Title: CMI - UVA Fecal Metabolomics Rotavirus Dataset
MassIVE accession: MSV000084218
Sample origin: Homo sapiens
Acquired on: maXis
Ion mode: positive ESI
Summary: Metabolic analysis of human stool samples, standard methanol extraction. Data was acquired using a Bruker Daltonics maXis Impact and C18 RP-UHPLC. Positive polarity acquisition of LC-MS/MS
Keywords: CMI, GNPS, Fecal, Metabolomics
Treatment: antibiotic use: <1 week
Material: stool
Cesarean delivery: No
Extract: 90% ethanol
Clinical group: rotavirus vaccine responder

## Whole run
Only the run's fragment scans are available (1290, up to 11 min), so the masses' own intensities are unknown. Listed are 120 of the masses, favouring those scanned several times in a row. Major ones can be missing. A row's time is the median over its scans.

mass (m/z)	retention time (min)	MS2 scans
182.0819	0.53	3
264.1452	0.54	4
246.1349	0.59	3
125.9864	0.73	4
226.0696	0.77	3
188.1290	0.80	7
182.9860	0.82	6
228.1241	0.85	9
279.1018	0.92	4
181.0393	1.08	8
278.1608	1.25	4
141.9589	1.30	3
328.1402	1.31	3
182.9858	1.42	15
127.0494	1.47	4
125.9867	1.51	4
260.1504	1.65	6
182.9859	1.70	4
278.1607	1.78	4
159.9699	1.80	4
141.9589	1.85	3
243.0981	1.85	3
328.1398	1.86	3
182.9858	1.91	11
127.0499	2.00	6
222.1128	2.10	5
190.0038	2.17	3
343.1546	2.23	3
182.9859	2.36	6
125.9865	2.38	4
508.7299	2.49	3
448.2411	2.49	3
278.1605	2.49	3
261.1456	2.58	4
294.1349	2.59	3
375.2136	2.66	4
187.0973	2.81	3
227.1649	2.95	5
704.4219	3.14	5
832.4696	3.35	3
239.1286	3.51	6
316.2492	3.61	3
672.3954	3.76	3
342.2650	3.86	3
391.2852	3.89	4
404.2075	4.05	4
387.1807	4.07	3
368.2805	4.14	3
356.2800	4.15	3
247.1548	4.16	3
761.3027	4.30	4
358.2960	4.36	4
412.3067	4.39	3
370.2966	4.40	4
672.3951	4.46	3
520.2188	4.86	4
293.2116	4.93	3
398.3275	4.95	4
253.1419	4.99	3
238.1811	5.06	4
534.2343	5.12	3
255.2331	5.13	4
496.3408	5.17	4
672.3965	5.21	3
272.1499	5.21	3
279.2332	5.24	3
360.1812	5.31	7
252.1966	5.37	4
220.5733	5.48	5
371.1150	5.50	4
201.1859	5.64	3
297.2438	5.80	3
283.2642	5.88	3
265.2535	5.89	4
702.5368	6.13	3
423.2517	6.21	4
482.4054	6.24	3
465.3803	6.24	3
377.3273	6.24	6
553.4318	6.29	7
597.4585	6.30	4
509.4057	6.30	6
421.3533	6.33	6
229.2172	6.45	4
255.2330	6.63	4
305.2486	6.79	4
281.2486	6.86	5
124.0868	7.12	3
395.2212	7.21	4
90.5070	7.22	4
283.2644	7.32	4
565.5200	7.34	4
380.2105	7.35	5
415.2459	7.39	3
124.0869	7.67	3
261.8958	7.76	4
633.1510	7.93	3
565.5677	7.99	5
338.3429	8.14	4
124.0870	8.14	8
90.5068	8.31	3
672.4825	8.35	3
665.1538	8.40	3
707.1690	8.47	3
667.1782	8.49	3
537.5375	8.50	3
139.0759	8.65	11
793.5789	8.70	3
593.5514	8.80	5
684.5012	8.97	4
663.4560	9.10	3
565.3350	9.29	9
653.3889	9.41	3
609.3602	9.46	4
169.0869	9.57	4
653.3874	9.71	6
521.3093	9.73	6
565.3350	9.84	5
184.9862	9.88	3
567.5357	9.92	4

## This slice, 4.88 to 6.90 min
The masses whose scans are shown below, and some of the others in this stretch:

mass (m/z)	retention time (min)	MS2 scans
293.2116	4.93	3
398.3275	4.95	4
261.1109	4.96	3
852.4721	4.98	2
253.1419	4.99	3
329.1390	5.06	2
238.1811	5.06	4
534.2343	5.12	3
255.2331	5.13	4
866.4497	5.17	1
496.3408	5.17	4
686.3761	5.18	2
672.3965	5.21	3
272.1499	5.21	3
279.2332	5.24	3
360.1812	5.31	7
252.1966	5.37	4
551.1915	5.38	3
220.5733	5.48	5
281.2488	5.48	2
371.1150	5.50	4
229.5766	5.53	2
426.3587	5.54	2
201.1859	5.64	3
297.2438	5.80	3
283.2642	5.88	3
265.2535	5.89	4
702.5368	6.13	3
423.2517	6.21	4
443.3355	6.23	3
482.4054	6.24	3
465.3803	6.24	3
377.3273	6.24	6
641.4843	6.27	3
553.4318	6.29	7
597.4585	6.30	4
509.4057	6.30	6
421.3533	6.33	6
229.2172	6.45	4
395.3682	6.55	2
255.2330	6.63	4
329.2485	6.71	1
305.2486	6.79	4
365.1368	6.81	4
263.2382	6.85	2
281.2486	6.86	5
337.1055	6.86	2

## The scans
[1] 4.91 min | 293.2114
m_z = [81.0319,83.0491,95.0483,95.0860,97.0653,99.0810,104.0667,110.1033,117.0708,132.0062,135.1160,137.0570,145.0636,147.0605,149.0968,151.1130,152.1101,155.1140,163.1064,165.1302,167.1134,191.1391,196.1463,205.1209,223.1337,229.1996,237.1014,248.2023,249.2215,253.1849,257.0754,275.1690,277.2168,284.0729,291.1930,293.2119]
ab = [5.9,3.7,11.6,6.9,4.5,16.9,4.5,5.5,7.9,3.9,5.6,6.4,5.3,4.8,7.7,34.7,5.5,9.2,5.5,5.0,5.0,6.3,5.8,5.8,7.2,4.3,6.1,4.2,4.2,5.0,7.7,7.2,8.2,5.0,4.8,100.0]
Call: Ion formula C18H29O3+; adduct and structure open. A better scan would help confirm this.

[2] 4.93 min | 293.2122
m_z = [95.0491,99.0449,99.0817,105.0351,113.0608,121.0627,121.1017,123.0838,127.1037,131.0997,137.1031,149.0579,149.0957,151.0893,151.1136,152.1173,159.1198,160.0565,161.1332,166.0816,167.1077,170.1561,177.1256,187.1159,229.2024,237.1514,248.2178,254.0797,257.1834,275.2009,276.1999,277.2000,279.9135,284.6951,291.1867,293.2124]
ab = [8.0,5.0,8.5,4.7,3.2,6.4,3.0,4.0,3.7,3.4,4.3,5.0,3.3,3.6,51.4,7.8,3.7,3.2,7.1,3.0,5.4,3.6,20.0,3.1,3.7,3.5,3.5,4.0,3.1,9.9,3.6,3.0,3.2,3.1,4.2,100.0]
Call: Tentative composition C18H29O3+.

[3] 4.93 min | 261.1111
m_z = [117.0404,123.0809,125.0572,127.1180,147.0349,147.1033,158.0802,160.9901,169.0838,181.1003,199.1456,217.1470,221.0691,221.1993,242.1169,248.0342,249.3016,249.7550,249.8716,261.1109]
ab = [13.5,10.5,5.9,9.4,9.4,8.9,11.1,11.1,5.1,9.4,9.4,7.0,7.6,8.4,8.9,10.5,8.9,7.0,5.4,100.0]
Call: Tentative composition C13H18NaO4+. A better scan would help confirm this.

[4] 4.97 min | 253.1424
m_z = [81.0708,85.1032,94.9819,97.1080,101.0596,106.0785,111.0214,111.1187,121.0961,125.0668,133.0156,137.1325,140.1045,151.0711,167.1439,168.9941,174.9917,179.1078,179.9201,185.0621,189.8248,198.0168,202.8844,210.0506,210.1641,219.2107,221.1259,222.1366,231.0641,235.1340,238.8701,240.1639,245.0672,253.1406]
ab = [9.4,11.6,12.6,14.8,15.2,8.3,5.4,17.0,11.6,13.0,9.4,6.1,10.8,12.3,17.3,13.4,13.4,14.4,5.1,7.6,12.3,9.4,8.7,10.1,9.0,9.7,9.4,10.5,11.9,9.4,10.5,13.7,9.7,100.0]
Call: Tentative composition C12H22NaO4+. A better scan would help confirm this. Much of the strong signal is not assigned to this ion.

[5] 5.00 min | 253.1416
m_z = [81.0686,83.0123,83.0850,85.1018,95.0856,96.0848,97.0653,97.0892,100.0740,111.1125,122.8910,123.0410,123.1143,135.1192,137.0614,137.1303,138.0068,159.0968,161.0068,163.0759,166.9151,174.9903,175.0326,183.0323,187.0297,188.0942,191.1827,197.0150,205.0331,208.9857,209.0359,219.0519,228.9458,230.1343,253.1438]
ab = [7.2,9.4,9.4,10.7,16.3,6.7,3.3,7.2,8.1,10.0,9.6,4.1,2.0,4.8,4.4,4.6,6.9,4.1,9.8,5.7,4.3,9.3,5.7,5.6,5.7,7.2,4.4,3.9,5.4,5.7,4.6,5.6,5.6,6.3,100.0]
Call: Small ions: 97.0653 C6H9O+, 95.0856 C7H11+, 85.1018 C6H13+, 83.0123 C4H3O2+. No formula scored well. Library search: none.

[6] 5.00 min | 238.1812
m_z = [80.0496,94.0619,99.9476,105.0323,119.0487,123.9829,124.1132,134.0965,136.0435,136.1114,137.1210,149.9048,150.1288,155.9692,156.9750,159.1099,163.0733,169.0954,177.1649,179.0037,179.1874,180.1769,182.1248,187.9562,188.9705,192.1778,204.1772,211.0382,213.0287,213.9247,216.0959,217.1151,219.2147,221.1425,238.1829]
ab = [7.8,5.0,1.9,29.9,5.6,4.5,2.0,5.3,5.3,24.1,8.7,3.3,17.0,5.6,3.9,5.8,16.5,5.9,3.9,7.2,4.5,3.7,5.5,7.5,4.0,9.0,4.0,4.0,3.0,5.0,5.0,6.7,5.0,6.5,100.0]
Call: Small ions: 134.0965 C9H12N+, 80.0496 C5H6N+. No formula scored well. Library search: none.

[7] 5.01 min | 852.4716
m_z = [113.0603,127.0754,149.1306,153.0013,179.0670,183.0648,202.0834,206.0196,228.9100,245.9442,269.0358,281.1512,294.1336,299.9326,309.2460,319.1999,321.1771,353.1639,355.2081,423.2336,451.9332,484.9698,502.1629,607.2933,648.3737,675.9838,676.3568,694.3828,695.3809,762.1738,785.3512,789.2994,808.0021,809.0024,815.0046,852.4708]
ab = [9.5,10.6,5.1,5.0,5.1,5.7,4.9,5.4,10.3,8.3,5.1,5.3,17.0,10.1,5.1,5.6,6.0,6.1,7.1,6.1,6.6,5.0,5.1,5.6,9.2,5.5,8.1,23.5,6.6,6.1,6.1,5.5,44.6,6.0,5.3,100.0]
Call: Small ions: 113.0603 C6H9O2+. No formula scored well. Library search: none.

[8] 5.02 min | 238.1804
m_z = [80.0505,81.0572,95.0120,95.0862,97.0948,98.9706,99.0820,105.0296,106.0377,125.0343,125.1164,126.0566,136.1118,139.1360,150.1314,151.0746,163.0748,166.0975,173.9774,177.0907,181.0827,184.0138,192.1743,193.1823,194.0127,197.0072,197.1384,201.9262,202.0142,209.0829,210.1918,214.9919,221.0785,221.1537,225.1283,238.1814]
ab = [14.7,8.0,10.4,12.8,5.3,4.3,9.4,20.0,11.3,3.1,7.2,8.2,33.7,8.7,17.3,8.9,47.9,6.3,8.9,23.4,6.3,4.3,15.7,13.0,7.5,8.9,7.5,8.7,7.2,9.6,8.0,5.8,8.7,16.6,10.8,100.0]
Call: Tentative composition C14H24NO2+.

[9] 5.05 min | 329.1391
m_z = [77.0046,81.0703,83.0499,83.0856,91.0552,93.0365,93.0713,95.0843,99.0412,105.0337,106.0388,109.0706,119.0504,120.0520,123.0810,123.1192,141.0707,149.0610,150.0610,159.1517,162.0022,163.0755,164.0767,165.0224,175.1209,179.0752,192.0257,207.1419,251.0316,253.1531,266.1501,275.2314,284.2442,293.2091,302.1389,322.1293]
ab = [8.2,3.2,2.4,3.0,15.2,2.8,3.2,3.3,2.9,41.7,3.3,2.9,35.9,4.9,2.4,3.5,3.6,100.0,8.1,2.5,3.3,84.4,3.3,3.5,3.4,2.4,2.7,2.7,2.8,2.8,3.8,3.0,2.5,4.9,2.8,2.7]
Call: Likely formula C19H20O5 ([M+H]+, ion C19H21O5+). A better scan would help confirm this. Confidence 0.81.
Annotated peaks: 91.0552 C7H7+; 105.0337 C7H5O+; 119.0504 C8H7O+; 149.0610 C9H9O2+ (loss of C10H12O3); 163.0755 C10H11O2+ (loss of C9H10O3)

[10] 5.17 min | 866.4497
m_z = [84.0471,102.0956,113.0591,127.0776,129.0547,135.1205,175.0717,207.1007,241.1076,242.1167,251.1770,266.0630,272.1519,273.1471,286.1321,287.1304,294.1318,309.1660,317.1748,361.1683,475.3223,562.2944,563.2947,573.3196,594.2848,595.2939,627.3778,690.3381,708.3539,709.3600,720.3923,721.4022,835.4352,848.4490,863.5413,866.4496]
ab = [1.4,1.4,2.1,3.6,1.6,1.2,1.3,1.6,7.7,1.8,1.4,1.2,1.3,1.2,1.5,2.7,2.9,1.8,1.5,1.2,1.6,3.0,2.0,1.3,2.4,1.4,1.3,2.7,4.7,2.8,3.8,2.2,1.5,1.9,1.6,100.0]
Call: Losses from the precursor: C6H10O4 to 720.3923. Small ions: 129.0547 C6H9O3+. No formula scored well. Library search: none.

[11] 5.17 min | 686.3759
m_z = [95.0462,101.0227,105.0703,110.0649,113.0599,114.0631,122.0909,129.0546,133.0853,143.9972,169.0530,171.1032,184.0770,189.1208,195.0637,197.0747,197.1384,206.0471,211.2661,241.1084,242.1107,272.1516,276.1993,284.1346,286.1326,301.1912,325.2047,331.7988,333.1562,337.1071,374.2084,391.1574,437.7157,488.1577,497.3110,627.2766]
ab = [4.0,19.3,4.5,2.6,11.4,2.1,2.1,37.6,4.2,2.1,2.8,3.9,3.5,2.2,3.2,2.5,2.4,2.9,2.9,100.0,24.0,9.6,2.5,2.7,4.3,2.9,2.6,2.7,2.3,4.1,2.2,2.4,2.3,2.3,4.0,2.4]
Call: Tentative composition C34H56NO13+. Confidence 0.53.
Annotated peaks: 101.0227 C4H5O3+; 105.0703 C8H9+; 113.0599 C6H9O2+; 129.0546 C6H9O3+; 133.0853 C6H13O3+; 241.1084 C12H17O5+; 337.1071 C20H17O5+

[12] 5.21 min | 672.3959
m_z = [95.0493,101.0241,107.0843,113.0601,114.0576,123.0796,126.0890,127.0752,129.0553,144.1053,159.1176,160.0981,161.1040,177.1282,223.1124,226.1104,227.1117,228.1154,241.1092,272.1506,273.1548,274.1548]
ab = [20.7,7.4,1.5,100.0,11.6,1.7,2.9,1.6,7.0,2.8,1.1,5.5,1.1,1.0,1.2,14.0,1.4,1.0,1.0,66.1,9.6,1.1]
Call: Tentative composition C34H58NO12+. Confidence 0.50.
Annotated peaks: 95.0493 C6H7O+; 101.0241 C4H5O3+; 113.0601 C6H9O2+; 129.0553 C6H9O3+; 160.0981 C7H14NO3+; 272.1506 C13H22NO5+

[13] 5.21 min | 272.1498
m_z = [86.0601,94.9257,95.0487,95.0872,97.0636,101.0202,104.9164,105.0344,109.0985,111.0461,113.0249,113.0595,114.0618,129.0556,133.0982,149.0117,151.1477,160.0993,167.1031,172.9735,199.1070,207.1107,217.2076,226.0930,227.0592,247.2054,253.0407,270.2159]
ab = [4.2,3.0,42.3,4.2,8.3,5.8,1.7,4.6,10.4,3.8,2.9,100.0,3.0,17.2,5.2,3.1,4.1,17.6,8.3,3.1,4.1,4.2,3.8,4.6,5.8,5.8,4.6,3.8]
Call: Tentative composition C13H22NO5+. Confidence 0.55.
Annotated peaks: 86.0601 C4H8NO+ (loss of C9H14O4); 95.0487 C6H7O+ (loss of C7H15NO4); 105.0344 C7H5O+; 113.0595 C6H9O2+ (loss of C7H13NO3); 129.0556 C6H9O3+ (loss of C7H13NO2); 151.1477 C11H19+ (loss of C2H3NO5)

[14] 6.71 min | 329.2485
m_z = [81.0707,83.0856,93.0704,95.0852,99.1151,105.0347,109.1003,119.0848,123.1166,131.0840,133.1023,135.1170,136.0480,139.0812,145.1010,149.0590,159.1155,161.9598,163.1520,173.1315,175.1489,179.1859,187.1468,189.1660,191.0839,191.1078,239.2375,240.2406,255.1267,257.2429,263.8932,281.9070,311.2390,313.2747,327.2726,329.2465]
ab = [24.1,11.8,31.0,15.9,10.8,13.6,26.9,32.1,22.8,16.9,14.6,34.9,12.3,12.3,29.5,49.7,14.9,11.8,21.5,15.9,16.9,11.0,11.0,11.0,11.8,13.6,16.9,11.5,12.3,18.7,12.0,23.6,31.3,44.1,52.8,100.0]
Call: Ion formula C22H33O2+; adduct and structure open.

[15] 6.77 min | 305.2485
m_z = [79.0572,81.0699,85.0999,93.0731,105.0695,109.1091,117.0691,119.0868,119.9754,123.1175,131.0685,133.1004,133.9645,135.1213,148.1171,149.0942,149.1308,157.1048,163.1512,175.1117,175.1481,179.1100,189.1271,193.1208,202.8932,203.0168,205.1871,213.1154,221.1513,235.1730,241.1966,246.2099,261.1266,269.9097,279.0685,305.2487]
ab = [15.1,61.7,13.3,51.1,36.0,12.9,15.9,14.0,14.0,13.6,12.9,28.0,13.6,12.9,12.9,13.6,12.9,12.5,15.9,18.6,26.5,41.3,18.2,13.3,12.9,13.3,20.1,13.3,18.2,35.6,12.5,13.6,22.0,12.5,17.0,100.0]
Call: Ion formula C20H33O2+; adduct and structure open. Much of the strong signal is not assigned to this ion.

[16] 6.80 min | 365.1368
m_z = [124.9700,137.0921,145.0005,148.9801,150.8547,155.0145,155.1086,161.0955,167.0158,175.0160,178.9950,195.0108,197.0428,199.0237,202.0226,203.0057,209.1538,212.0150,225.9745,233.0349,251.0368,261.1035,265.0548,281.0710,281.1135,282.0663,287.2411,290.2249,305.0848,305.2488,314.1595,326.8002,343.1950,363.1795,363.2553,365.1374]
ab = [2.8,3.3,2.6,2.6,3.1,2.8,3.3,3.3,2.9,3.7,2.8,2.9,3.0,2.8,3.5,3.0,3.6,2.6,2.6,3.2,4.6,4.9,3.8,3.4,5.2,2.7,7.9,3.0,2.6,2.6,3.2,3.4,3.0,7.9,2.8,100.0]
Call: Tentative composition C20H22NaO5+. A better scan would help confirm this.

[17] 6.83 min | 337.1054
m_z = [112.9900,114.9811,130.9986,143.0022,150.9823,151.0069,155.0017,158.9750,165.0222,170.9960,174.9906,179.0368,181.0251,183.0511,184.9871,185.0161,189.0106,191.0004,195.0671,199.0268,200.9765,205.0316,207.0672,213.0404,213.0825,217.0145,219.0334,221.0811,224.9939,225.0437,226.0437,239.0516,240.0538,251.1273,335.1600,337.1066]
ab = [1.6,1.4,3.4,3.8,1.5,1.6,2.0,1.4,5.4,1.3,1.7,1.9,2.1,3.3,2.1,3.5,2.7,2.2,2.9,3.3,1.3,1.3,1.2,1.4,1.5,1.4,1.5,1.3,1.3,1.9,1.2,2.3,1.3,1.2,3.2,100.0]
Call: Tentative composition C18H18NaO5+. A better scan would help confirm this.

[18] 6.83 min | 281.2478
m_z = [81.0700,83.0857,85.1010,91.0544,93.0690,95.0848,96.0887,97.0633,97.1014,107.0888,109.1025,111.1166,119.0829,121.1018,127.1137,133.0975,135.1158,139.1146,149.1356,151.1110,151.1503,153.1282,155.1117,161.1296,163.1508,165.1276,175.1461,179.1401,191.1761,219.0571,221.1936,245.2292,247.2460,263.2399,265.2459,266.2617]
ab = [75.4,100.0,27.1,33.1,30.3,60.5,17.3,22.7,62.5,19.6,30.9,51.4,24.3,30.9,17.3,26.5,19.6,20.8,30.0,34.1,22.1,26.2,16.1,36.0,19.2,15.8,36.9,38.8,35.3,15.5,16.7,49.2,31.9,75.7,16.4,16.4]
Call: Ion formula C18H33O2+; adduct and structure open.

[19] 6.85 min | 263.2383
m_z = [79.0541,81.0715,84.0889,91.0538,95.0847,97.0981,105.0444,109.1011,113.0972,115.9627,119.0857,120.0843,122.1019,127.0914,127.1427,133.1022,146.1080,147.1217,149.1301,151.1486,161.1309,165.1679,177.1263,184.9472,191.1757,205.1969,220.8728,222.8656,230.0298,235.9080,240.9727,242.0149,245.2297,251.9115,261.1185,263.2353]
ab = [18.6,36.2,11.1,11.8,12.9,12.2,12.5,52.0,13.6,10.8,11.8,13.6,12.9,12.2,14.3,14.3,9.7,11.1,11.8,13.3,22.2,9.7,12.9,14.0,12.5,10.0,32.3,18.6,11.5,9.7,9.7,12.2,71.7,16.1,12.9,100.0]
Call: Small ions: 151.1486 C11H19+, 133.1022 C10H13+, 119.0857 C9H11+, 109.1011 C8H13+, 91.0538 C7H7+, 79.0541 C6H7+. Often a marker: 91.0538 (benzyl or tropylium); isomers are possible. No formula scored well. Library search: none.

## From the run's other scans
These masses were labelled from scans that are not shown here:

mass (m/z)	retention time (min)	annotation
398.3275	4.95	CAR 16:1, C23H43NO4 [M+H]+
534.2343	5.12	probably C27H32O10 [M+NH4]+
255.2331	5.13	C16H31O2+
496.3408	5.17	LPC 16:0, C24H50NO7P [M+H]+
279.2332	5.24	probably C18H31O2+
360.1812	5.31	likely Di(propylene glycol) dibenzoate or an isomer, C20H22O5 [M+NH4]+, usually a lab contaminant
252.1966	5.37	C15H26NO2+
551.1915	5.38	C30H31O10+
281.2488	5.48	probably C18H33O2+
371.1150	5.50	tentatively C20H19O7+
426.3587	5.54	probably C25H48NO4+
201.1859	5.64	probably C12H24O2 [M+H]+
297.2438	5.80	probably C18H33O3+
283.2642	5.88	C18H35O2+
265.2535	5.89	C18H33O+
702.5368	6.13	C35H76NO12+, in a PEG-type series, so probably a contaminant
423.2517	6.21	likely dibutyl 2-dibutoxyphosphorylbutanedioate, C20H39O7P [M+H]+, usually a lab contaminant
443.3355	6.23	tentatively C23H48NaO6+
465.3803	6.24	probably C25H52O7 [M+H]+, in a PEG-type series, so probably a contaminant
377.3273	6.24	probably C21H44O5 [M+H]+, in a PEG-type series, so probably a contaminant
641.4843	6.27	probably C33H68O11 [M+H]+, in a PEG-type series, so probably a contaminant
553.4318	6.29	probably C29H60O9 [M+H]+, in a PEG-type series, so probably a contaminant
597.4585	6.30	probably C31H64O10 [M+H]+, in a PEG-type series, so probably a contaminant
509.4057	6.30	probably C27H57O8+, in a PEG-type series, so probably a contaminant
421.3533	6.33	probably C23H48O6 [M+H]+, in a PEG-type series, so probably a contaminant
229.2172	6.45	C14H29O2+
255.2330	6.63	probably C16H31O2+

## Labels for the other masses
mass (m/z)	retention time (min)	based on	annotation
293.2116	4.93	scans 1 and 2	probably C18H29O3+
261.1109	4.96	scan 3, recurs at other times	tentatively C13H18NaO4+ (perhaps background, or a peak's tail)
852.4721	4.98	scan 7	no label
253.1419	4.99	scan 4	tentatively C12H22NaO4+ (the spectrum may be mixed)
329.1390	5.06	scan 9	probably C19H20O5 [M+H]+
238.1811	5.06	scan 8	tentatively C14H24NO2+
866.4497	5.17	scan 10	no label
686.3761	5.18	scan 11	tentatively C34H56NO13+
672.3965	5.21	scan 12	tentatively C34H58NO12+
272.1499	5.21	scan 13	tentatively C13H22NO5+
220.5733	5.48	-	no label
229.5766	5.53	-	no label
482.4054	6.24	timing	probably [M+NH4]+ of the molecule that gives 465.3803 (C25H52O7), in a PEG-type series, so probably a contaminant
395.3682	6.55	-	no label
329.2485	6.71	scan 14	probably C22H33O2+
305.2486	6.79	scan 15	probably C20H33O2+ (the spectrum may be mixed)
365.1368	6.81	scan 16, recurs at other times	tentatively C20H22NaO5+ (perhaps background, or a peak's tail)
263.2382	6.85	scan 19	no label
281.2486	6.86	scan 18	probably C18H33O2+
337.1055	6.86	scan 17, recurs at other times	tentatively C18H18NaO5+ (perhaps background, or a peak's tail)

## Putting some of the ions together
- At 6.24 min, 2 masses probably come from one molecule, C25H52O7, in a PEG-type series, so probably a contaminant: 465.3803 [M+H]+ and 482.4054 [M+NH4]+.